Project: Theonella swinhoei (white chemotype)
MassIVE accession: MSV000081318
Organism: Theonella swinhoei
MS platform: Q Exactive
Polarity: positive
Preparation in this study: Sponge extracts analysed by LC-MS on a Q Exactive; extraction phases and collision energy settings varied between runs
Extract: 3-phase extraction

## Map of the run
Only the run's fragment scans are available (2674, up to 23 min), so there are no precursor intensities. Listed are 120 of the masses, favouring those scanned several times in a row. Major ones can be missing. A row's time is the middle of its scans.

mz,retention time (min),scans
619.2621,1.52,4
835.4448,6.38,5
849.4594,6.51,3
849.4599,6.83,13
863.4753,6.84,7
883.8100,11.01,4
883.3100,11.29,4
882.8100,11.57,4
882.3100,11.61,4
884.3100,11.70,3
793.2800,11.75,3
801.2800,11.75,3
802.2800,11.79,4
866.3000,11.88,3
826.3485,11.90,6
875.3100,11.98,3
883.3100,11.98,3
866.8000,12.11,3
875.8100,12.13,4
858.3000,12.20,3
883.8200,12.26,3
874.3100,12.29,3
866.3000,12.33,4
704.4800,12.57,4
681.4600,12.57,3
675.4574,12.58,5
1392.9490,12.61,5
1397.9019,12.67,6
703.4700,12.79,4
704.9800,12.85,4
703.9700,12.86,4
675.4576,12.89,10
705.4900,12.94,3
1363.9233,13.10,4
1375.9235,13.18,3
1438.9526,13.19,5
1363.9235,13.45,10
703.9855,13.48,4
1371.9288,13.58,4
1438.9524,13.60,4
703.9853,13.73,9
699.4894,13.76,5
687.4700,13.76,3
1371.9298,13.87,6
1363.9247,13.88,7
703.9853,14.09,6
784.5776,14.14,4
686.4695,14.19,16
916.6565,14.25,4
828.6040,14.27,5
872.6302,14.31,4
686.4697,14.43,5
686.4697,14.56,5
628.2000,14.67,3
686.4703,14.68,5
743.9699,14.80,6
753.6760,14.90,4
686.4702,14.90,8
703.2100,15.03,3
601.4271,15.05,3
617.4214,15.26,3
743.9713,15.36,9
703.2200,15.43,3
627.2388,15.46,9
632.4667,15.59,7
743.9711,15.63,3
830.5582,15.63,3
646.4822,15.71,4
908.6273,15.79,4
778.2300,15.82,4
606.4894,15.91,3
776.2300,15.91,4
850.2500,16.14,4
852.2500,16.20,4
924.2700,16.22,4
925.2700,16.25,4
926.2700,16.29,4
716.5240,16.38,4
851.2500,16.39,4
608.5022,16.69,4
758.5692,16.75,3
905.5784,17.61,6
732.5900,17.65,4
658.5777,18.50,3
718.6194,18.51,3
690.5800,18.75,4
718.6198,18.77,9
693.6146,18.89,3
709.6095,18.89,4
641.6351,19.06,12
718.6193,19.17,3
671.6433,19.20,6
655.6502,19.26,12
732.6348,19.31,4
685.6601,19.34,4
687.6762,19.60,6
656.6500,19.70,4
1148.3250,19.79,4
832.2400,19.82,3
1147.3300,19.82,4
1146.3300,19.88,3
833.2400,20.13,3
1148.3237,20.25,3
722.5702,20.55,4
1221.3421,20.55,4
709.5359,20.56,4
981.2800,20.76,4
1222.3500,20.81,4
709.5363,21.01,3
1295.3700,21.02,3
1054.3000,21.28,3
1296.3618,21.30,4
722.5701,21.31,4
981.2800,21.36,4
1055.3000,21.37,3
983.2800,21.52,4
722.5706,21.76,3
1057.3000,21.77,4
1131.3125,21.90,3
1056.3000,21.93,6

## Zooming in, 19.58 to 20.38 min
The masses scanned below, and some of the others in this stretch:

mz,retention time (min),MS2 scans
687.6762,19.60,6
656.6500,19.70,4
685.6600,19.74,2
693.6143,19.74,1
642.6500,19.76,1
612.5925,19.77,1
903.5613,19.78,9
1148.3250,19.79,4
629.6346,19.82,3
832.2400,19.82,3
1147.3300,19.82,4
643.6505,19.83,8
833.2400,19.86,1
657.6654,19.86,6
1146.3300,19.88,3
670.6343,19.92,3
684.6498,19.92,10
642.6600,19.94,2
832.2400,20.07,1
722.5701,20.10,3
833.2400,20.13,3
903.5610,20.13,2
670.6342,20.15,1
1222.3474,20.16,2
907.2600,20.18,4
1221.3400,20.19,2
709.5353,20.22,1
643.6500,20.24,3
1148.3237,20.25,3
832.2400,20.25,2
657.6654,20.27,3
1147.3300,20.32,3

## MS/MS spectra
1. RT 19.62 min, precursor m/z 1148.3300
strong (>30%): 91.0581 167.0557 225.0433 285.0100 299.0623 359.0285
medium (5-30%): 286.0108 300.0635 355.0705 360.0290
Reads as siloxane background ion. Estimated probability 0.95.

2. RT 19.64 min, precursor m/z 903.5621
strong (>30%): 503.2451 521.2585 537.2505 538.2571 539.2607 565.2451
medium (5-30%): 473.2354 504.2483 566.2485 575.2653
Tentatively C=Cc1c(C)c2cc3nc(c4c5nc(cc6[nH]c(cc1[nH]2)c(C)c6CC)C(C)=C5C(=O)OC4(O)C(=O)OC)C(CCC(=O)OCC=C(C)CCCC(C)CCCC(C)CCCC(C)C)C3C or a related isomer (C55H74N4O7, [M+H]+). Estimated probability 0.58. Class: Tetrapyrroles and derivatives.
Peak formulas, by exact mass: 565.2451 = C33H33N4O5+; 538.2571 = C29H36N3O7+; 537.2505 = C32H33N4O4+

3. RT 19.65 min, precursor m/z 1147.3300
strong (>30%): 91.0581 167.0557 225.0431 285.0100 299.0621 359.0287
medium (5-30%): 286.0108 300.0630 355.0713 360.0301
Reads as siloxane background ion. Estimated probability 0.95.

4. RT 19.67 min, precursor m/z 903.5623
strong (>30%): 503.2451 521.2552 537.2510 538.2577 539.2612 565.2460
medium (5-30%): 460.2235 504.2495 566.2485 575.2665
Tentatively C=Cc1c(C)c2cc3nc(c4c5nc(cc6[nH]c(cc1[nH]2)c(C)c6CC)C(C)=C5C(=O)OC4(O)C(=O)OC)C(CCC(=O)OCC=C(C)CCCC(C)CCCC(C)CCCC(C)C)C3C or a related isomer (C55H74N4O7, [M+H]+). Estimated probability 0.58.
Peak formulas, by exact mass: 575.2665 = C35H35N4O4+; 565.2460 = C33H33N4O5+; 538.2577 = C29H36N3O7+; 537.2510 = C32H33N4O4+; 460.2235 = C27H30N3O4+

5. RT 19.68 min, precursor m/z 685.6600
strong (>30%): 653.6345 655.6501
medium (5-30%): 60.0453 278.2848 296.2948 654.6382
Small ions: 60.0453 C2H6NO+. Ranked ion formulas (unconfirmed): C45H85N2O2+, score 0.43. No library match.

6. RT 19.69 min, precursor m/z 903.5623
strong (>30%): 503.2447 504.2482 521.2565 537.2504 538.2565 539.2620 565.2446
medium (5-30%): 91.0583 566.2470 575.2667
Tentatively C=Cc1c(C)c2cc3nc(c4c5nc(cc6[nH]c(cc1[nH]2)c(C)c6CC)C(C)=C5C(=O)OC4(O)C(=O)OC)C(CCC(=O)OCC=C(C)CCCC(C)CCCC(C)CCCC(C)C)C3C or a related isomer (C55H74N4O7, [M+H]+). Estimated probability 0.56.
Peak formulas, by exact mass: 575.2667 = C35H35N4O4+; 565.2446 = C33H33N4O5+; 538.2565 = C29H36N3O7+; 537.2504 = C32H33N4O4+

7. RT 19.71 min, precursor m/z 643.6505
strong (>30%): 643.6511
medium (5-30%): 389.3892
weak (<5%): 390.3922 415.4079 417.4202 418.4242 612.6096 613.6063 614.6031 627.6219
Neutral losses: CH5N to 612.6096. Ranked ion formulas (unconfirmed): C43H83N2O+, score 0.57. The first would be C43H82N2O as [M+H]+. Under C43H83N2O+: peaks explained: 627.6219 C42H79N2O+, 613.6063 C41H77N2O+, 612.6096 C42H78NO+, 417.4202 C28H53N2+, 415.4079 C28H51N2+, 389.3892 C26H49N2+. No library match.

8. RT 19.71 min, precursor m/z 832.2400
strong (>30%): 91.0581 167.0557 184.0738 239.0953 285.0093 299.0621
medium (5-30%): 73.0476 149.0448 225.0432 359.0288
Reads as siloxane background ion. Estimated probability 0.95.

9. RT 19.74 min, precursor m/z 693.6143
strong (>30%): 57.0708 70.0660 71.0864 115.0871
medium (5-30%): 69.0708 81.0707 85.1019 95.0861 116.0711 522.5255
C42H81N2O5+; most likely C42H80N2O5 as [M+H]+. No structure assigned. Estimated probability 0.83.
Peak formulas, by exact mass: 522.5255 = C34H68NO2+ (C8H13NO3 lost); 116.0711 = C5H10NO2+; 115.0871 = C5H11N2O+; 95.0861 = C7H11+; 85.1019 = C6H13+; 81.0707 = C6H9+; 71.0864 = C5H11+; 70.0660 = C4H8N+; 69.0708 = C5H9+; 57.0708 = C4H9+
Structure candidates for C42H80N2O5 [M+H]+, most likely first: CCCCCCCCCC=CCCCCCCCC(=O)OC(CCCCCCCCC)CCCCCCCC(=O)NC(CCCN)C(=O)O: 0.08; CCCCCCCCCCC=CCCCCCC(CCCCCCCC(=O)NC(CCCN)C(=O)O)OC(=O)CCCCCCCCCC: 0.04; something else: 0.88

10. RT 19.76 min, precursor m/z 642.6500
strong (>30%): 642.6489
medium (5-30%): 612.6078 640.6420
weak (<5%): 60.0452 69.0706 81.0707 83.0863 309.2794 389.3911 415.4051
Small ions: 83.0863 C6H11+, 81.0707 C6H9+, 69.0706 C5H9+, 60.0452 C2H6NO+. Formula: undetermined. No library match.

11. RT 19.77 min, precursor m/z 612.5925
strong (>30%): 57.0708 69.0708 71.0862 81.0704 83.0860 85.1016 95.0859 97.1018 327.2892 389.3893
C38H78NO4+; most likely C38H74O4 as [M+NH4]+. No structure assigned. Estimated probability 0.90.
Peak formulas, by exact mass: 327.2892 = C20H39O3+; 97.1018 = C7H13+; 95.0859 = C7H11+; 85.1016 = C6H13+; 83.0860 = C6H11+; 81.0704 = C6H9+; 71.0862 = C5H11+; 69.0708 = C5H9+; 57.0708 = C4H9+
Structure candidates for C38H74O4 [M+NH4]+, most likely first: Glycol distearate, CCCCCCCCCCCCCCCCCC(=O)OCCOC(=O)CCCCCCCCCCCCCCCCC: 0.49; 1-O-hexadecyl-2-O-methyl-3-(9Z)-octadecenoyl-glycerol, CCCCCCCCC=CCCCCCCCC(=O)OCC(COCCCCCCCCCCCCCCCC)OC: 0.03; 2-(16-methylheptadecanoyloxy)ethyl 16-methylheptadecanoate, CC(C)CCCCCCCCCCCCCCC(=O)OCCOC(=O)CCCCCCCCCCCCCCC(C)C: 0.03; something else: 0.45

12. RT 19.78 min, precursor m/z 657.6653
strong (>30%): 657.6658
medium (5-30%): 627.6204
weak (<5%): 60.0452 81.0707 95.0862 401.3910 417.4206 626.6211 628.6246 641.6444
Small ions: 95.0862 C7H11+, 81.0707 C6H9+, 60.0452 C2H6NO+. Formula: undetermined. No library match.

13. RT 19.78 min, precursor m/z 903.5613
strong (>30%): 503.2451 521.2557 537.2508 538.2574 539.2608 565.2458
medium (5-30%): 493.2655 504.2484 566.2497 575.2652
Tentatively C=Cc1c(C)c2cc3nc(c4c5nc(cc6[nH]c(cc1[nH]2)c(C)c6CC)C(C)=C5C(=O)OC4(O)C(=O)OC)C(CCC(=O)OCC=C(C)CCCC(C)CCCC(C)CCCC(C)C)C3C or a related isomer (C55H74N4O7, [M+H]+). A better scan would help confirm this. Estimated probability 0.55.
Peak formulas, by exact mass: 565.2458 = C33H33N4O5+; 538.2574 = C29H36N3O7+; 537.2508 = C32H33N4O4+

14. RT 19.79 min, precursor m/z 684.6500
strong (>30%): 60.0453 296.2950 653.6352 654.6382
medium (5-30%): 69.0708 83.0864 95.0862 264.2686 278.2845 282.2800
A weak lead: Cer 42:0;O4, C42H85NO5, [M+H]+. Estimated probability 0.80.
Peak formulas, by exact mass: 296.2950 = C19H38NO+; 282.2800 = C18H36NO+; 278.2845 = C19H36N+; 264.2686 = C18H34N+; 95.0862 = C7H11+; 83.0864 = C6H11+; 69.0708 = C5H9+; 60.0453 = C2H6NO+

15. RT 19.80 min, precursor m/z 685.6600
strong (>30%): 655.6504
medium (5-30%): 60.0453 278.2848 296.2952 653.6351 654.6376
Neutral losses: CH2O to 655.6504, CH4O to 653.6351. Ranked ion formulas (unconfirmed): C45H85N2O2+, score 0.51. Under C45H85N2O2+: assigned ions: 655.6504 C44H83N2O+, 653.6351 C44H81N2O+, 296.2952 C19H38NO+, 278.2848 C19H36N+, 60.0453 C2H6NO+. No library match.

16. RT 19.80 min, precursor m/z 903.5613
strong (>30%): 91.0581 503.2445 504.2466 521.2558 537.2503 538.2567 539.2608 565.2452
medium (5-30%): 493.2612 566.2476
Tentatively C=Cc1c(C)c2cc3nc(c4c5nc(cc6[nH]c(cc1[nH]2)c(C)c6CC)C(C)=C5C(=O)OC4(O)C(=O)OC)C(CCC(=O)OCC=C(C)CCCC(C)CCCC(C)CCCC(C)C)C3C or a related isomer (C55H74N4O7, [M+H]+). Estimated probability 0.56.
Peak formulas, by exact mass: 565.2452 = C33H33N4O5+; 538.2567 = C29H36N3O7+; 537.2503 = C32H33N4O4+

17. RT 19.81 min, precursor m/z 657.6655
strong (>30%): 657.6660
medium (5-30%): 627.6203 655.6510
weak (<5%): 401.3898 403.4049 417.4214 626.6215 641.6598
Ranked ion formulas (unconfirmed): C44H85N2O+, score 0.71. Under C44H85N2O+: assigned product ions: 627.6203 C42H79N2O+, 417.4214 C28H53N2+, 403.4049 C27H51N2+, 401.3898 C27H49N2+. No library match.

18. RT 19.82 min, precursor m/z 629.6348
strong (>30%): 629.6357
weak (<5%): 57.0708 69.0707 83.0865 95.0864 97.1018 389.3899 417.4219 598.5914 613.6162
Ranked ion formulas (unconfirmed): C42H81N2O+, score 0.64. The first would be C42H80N2O as [M+H]+. Under C42H81N2O+: fragment formulas: 417.4219 C28H53N2+, 389.3899 C26H49N2+, 97.1018 C7H13+, 95.0864 C7H11+, 83.0865 C6H11+, 69.0707 C5H9+, 57.0708 C4H9+. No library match.

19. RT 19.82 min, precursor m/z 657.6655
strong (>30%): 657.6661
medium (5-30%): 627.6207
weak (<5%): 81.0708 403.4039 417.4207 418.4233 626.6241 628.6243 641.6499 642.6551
Neutral losses: CH5N to 626.6241. Small ions: 81.0708 C6H9+. Formula: undetermined. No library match.

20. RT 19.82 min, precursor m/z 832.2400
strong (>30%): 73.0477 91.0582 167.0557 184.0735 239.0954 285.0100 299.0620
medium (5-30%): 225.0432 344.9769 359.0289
Reads as siloxane background ion. Estimated probability 0.95.

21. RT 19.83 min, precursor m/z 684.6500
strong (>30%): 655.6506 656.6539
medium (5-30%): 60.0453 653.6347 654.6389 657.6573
A weak lead: Cer 42:0;O4, C42H85NO5, [M+H]+. Estimated probability 0.68.
Peak formulas, by exact mass: 60.0453 = C2H6NO+

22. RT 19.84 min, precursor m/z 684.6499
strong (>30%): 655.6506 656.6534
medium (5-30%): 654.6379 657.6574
A weak lead: Cer 42:0;O4, C42H85NO5, [M+H]+. Estimated probability 0.67.

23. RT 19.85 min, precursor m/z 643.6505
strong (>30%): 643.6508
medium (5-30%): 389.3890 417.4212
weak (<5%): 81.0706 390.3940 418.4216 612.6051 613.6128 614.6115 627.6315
Ranked ion formulas (unconfirmed): C43H83N2O+, score 0.66. The first would be C43H82N2O as [M+H]+. Under C43H83N2O+: assigned product ions: 417.4212 C28H53N2+, 389.3890 C26H49N2+, 81.0706 C6H9+. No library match.

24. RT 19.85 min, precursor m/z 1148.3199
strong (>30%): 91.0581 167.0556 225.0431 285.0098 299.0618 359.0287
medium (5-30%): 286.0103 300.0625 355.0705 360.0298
Reads as siloxane background ion. Estimated probability 0.95.

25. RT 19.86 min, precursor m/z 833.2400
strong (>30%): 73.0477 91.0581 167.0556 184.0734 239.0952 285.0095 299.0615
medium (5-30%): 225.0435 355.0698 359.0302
Reads as siloxane background ion. Estimated probability 0.95.

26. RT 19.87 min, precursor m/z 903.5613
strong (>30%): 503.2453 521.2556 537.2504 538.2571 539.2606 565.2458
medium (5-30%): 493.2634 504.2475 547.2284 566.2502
Tentatively C=Cc1c(C)c2cc3nc(c4c5nc(cc6[nH]c(cc1[nH]2)c(C)c6CC)C(C)=C5C(=O)OC4(O)C(=O)OC)C(CCC(=O)OCC=C(C)CCCC(C)CCCC(C)CCCC(C)C)C3C or a related isomer (C55H74N4O7, [M+H]+). Estimated probability 0.59. Class: Tetrapyrroles and derivatives.
Peak formulas, by exact mass: 565.2458 = C33H33N4O5+; 538.2571 = C29H36N3O7+; 537.2504 = C32H33N4O4+

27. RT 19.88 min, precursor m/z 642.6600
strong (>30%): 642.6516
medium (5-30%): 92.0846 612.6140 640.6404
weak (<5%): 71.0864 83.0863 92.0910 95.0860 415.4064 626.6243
Small ions: 95.0860 C7H11+, 83.0863 C6H11+, 71.0864 C5H11+. Formula: undetermined. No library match.

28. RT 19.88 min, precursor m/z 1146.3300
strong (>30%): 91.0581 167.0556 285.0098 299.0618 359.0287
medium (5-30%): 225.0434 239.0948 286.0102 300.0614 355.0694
Reads as siloxane background ion. Estimated probability 0.95.

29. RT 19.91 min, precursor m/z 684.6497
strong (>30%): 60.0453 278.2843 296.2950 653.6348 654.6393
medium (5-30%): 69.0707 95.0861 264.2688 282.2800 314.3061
A weak lead: Cer 42:0;O4, C42H85NO5, [M+H]+. Estimated probability 0.81.
Peak formulas, by exact mass: 654.6393 = C41H84NO4+ (CH2O lost); 314.3061 = C19H40NO2+; 296.2950 = C19H38NO+; 282.2800 = C18H36NO+; 278.2843 = C19H36N+; 264.2688 = C18H34N+; 95.0861 = C7H11+; 69.0707 = C5H9+; 60.0453 = C2H6NO+

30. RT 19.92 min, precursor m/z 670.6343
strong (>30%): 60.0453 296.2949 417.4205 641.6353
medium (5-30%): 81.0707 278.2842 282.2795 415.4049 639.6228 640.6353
Likely the lipid Cer 41:0;O4 (C41H83NO5, [M+H]+). Estimated probability 0.85.
Peak formulas, by exact mass: 296.2949 = C19H38NO+; 282.2795 = C18H36NO+; 278.2842 = C19H36N+; 81.0707 = C6H9+; 60.0453 = C2H6NO+

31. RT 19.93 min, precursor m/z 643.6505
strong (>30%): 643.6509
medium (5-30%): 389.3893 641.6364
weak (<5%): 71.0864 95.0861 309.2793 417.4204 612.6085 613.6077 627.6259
Ion formula probably C43H83N2O+. A better scan would help confirm this. Estimated probability 0.78.
Peak formulas, by exact mass: 643.6509 = precursor; 613.6077 = C41H77N2O+ (C2H6 lost); 612.6085 = C42H78NO+ (CH5N lost); 417.4204 = C28H53N2+; 389.3893 = C26H49N2+; 95.0861 = C7H11+; 71.0864 = C5H11+

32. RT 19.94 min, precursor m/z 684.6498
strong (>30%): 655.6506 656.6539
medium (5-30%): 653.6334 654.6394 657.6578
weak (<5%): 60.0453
A weak lead: Cer 42:0;O4, C42H85NO5, [M+H]+. Estimated probability 0.68.
Peak formulas, by exact mass: 654.6394 = C41H84NO4+ (CH2O lost); 60.0453 = C2H6NO+

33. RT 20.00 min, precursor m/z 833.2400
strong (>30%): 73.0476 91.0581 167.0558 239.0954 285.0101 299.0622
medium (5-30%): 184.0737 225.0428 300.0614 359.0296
Reads as siloxane background ion. Estimated probability 0.95.

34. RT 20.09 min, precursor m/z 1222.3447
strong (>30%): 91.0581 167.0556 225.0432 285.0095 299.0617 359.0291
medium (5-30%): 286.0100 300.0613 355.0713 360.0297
Reads as siloxane background ion. Estimated probability 0.95.

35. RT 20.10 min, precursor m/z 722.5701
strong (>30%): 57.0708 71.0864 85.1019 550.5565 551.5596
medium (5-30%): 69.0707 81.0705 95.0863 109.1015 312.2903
Ranked ion formulas (unconfirmed): C39H81NO8P+, score 0.83. The first would be C39H80NO8P as [M+H]+. Under C39H81NO8P+: peaks explained: 550.5565 C36H72NO2+, 312.2903 C19H38NO2+, 109.1015 C8H13+, 95.0863 C7H11+, 85.1019 C6H13+, 81.0705 C6H9+, 71.0864 C5H11+, 69.0707 C5H9+, 57.0708 C4H9+. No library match.

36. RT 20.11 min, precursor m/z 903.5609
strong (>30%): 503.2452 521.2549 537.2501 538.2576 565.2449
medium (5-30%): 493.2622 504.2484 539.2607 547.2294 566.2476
Tentatively C=Cc1c(C)c2cc3nc(c4c5nc(cc6[nH]c(cc1[nH]2)c(C)c6CC)C(C)=C5C(=O)OC4(O)C(=O)OC)C(CCC(=O)OCC=C(C)CCCC(C)CCCC(C)CCCC(C)C)C3C or a related isomer (C55H74N4O7, [M+H]+). Estimated probability 0.60.
Peak formulas, by exact mass: 565.2449 = C33H33N4O5+; 538.2576 = C29H36N3O7+; 537.2501 = C32H33N4O4+

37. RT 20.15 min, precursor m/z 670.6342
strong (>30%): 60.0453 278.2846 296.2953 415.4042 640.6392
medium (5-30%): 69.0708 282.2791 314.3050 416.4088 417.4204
Likely the lipid Cer 41:0;O4 (C41H83NO5, [M+H]+). Estimated probability 0.77.
Peak formulas, by exact mass: 296.2953 = C19H38NO+; 282.2791 = C18H36NO+; 278.2846 = C19H36N+; 69.0708 = C5H9+; 60.0453 = C2H6NO+

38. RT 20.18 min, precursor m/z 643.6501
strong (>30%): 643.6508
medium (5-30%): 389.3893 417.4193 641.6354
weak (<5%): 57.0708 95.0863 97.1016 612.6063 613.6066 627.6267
Ion formula probably C43H83N2O+. Estimated probability 0.81.
Peak formulas, by exact mass: 643.6508 = precursor; 613.6066 = C41H77N2O+ (C2H6 lost); 389.3893 = C26H49N2+; 97.1016 = C7H13+; 95.0863 = C7H11+; 57.0708 = C4H9+

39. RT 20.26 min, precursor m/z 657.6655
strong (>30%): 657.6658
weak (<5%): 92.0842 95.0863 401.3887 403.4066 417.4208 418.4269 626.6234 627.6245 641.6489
Small ions: 95.0863 C7H11+. Formula: undetermined. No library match.

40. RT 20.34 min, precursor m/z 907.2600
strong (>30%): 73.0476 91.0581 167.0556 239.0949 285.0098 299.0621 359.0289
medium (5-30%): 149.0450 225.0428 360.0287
Reads as siloxane background ion. Estimated probability 0.95.

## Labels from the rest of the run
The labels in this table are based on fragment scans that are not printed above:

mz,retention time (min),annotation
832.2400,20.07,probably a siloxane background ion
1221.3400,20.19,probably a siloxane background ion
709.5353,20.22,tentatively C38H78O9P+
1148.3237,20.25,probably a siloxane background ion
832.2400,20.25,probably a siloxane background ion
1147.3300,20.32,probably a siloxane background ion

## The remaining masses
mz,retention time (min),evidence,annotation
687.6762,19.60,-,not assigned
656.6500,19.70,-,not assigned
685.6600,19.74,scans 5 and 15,not assigned
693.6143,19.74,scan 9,probably C42H80N2O5 [M+H]+
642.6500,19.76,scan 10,not assigned
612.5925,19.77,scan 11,probably C38H74O4 [M+NH4]+
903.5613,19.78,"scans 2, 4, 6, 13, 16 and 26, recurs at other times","tentatively C=Cc1c(C)c2cc3nc(c4c5nc(cc6[nH]c(cc1[nH]2)c(C)c6CC)C(C)=C5C(=O)OC4(O)C(=O)OC)C(CCC(=O)OCC=C(C)CCCC(C)CCCC(C)CCCC(C)C)C3C or an isomer, C55H74N4O7 [M+H]+ (perhaps background, or a peak's tail)"
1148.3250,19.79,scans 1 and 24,probably a siloxane background ion
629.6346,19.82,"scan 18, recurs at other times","not assigned (perhaps background, or a peak's tail)"
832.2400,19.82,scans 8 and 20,probably a siloxane background ion
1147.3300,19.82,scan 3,probably a siloxane background ion
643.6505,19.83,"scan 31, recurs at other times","tentatively C43H83N2O+ (perhaps background, or a peak's tail)"
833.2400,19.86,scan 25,probably a siloxane background ion
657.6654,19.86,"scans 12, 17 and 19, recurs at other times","not assigned (perhaps background, or a peak's tail)"
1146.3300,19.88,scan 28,probably a siloxane background ion
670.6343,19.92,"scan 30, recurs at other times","likely Cer 41:0;O4, C41H83NO5 [M+H]+ (perhaps background, or a peak's tail)"
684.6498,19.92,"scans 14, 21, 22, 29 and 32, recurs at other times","tentatively Cer 42:0;O4, C42H85NO5 [M+H]+ (perhaps background, or a peak's tail)"
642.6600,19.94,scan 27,not assigned
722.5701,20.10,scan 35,not assigned
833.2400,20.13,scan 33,probably a siloxane background ion
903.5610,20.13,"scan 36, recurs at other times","tentatively C=Cc1c(C)c2cc3nc(c4c5nc(cc6[nH]c(cc1[nH]2)c(C)c6CC)C(C)=C5C(=O)OC4(O)C(=O)OC)C(CCC(=O)OCC=C(C)CCCC(C)CCCC(C)CCCC(C)C)C3C or an isomer, C55H74N4O7 [M+H]+ (perhaps background, or a peak's tail)"
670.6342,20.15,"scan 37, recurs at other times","likely Cer 41:0;O4, C41H83NO5 [M+H]+ (perhaps background, or a peak's tail)"
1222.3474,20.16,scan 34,probably a siloxane background ion
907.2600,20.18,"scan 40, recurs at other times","probably a siloxane background ion (perhaps background, or a peak's tail)"
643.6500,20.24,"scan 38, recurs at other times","tentatively C43H83N2O+ (perhaps background, or a peak's tail)"
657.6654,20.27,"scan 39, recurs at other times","not assigned (perhaps background, or a peak's tail)"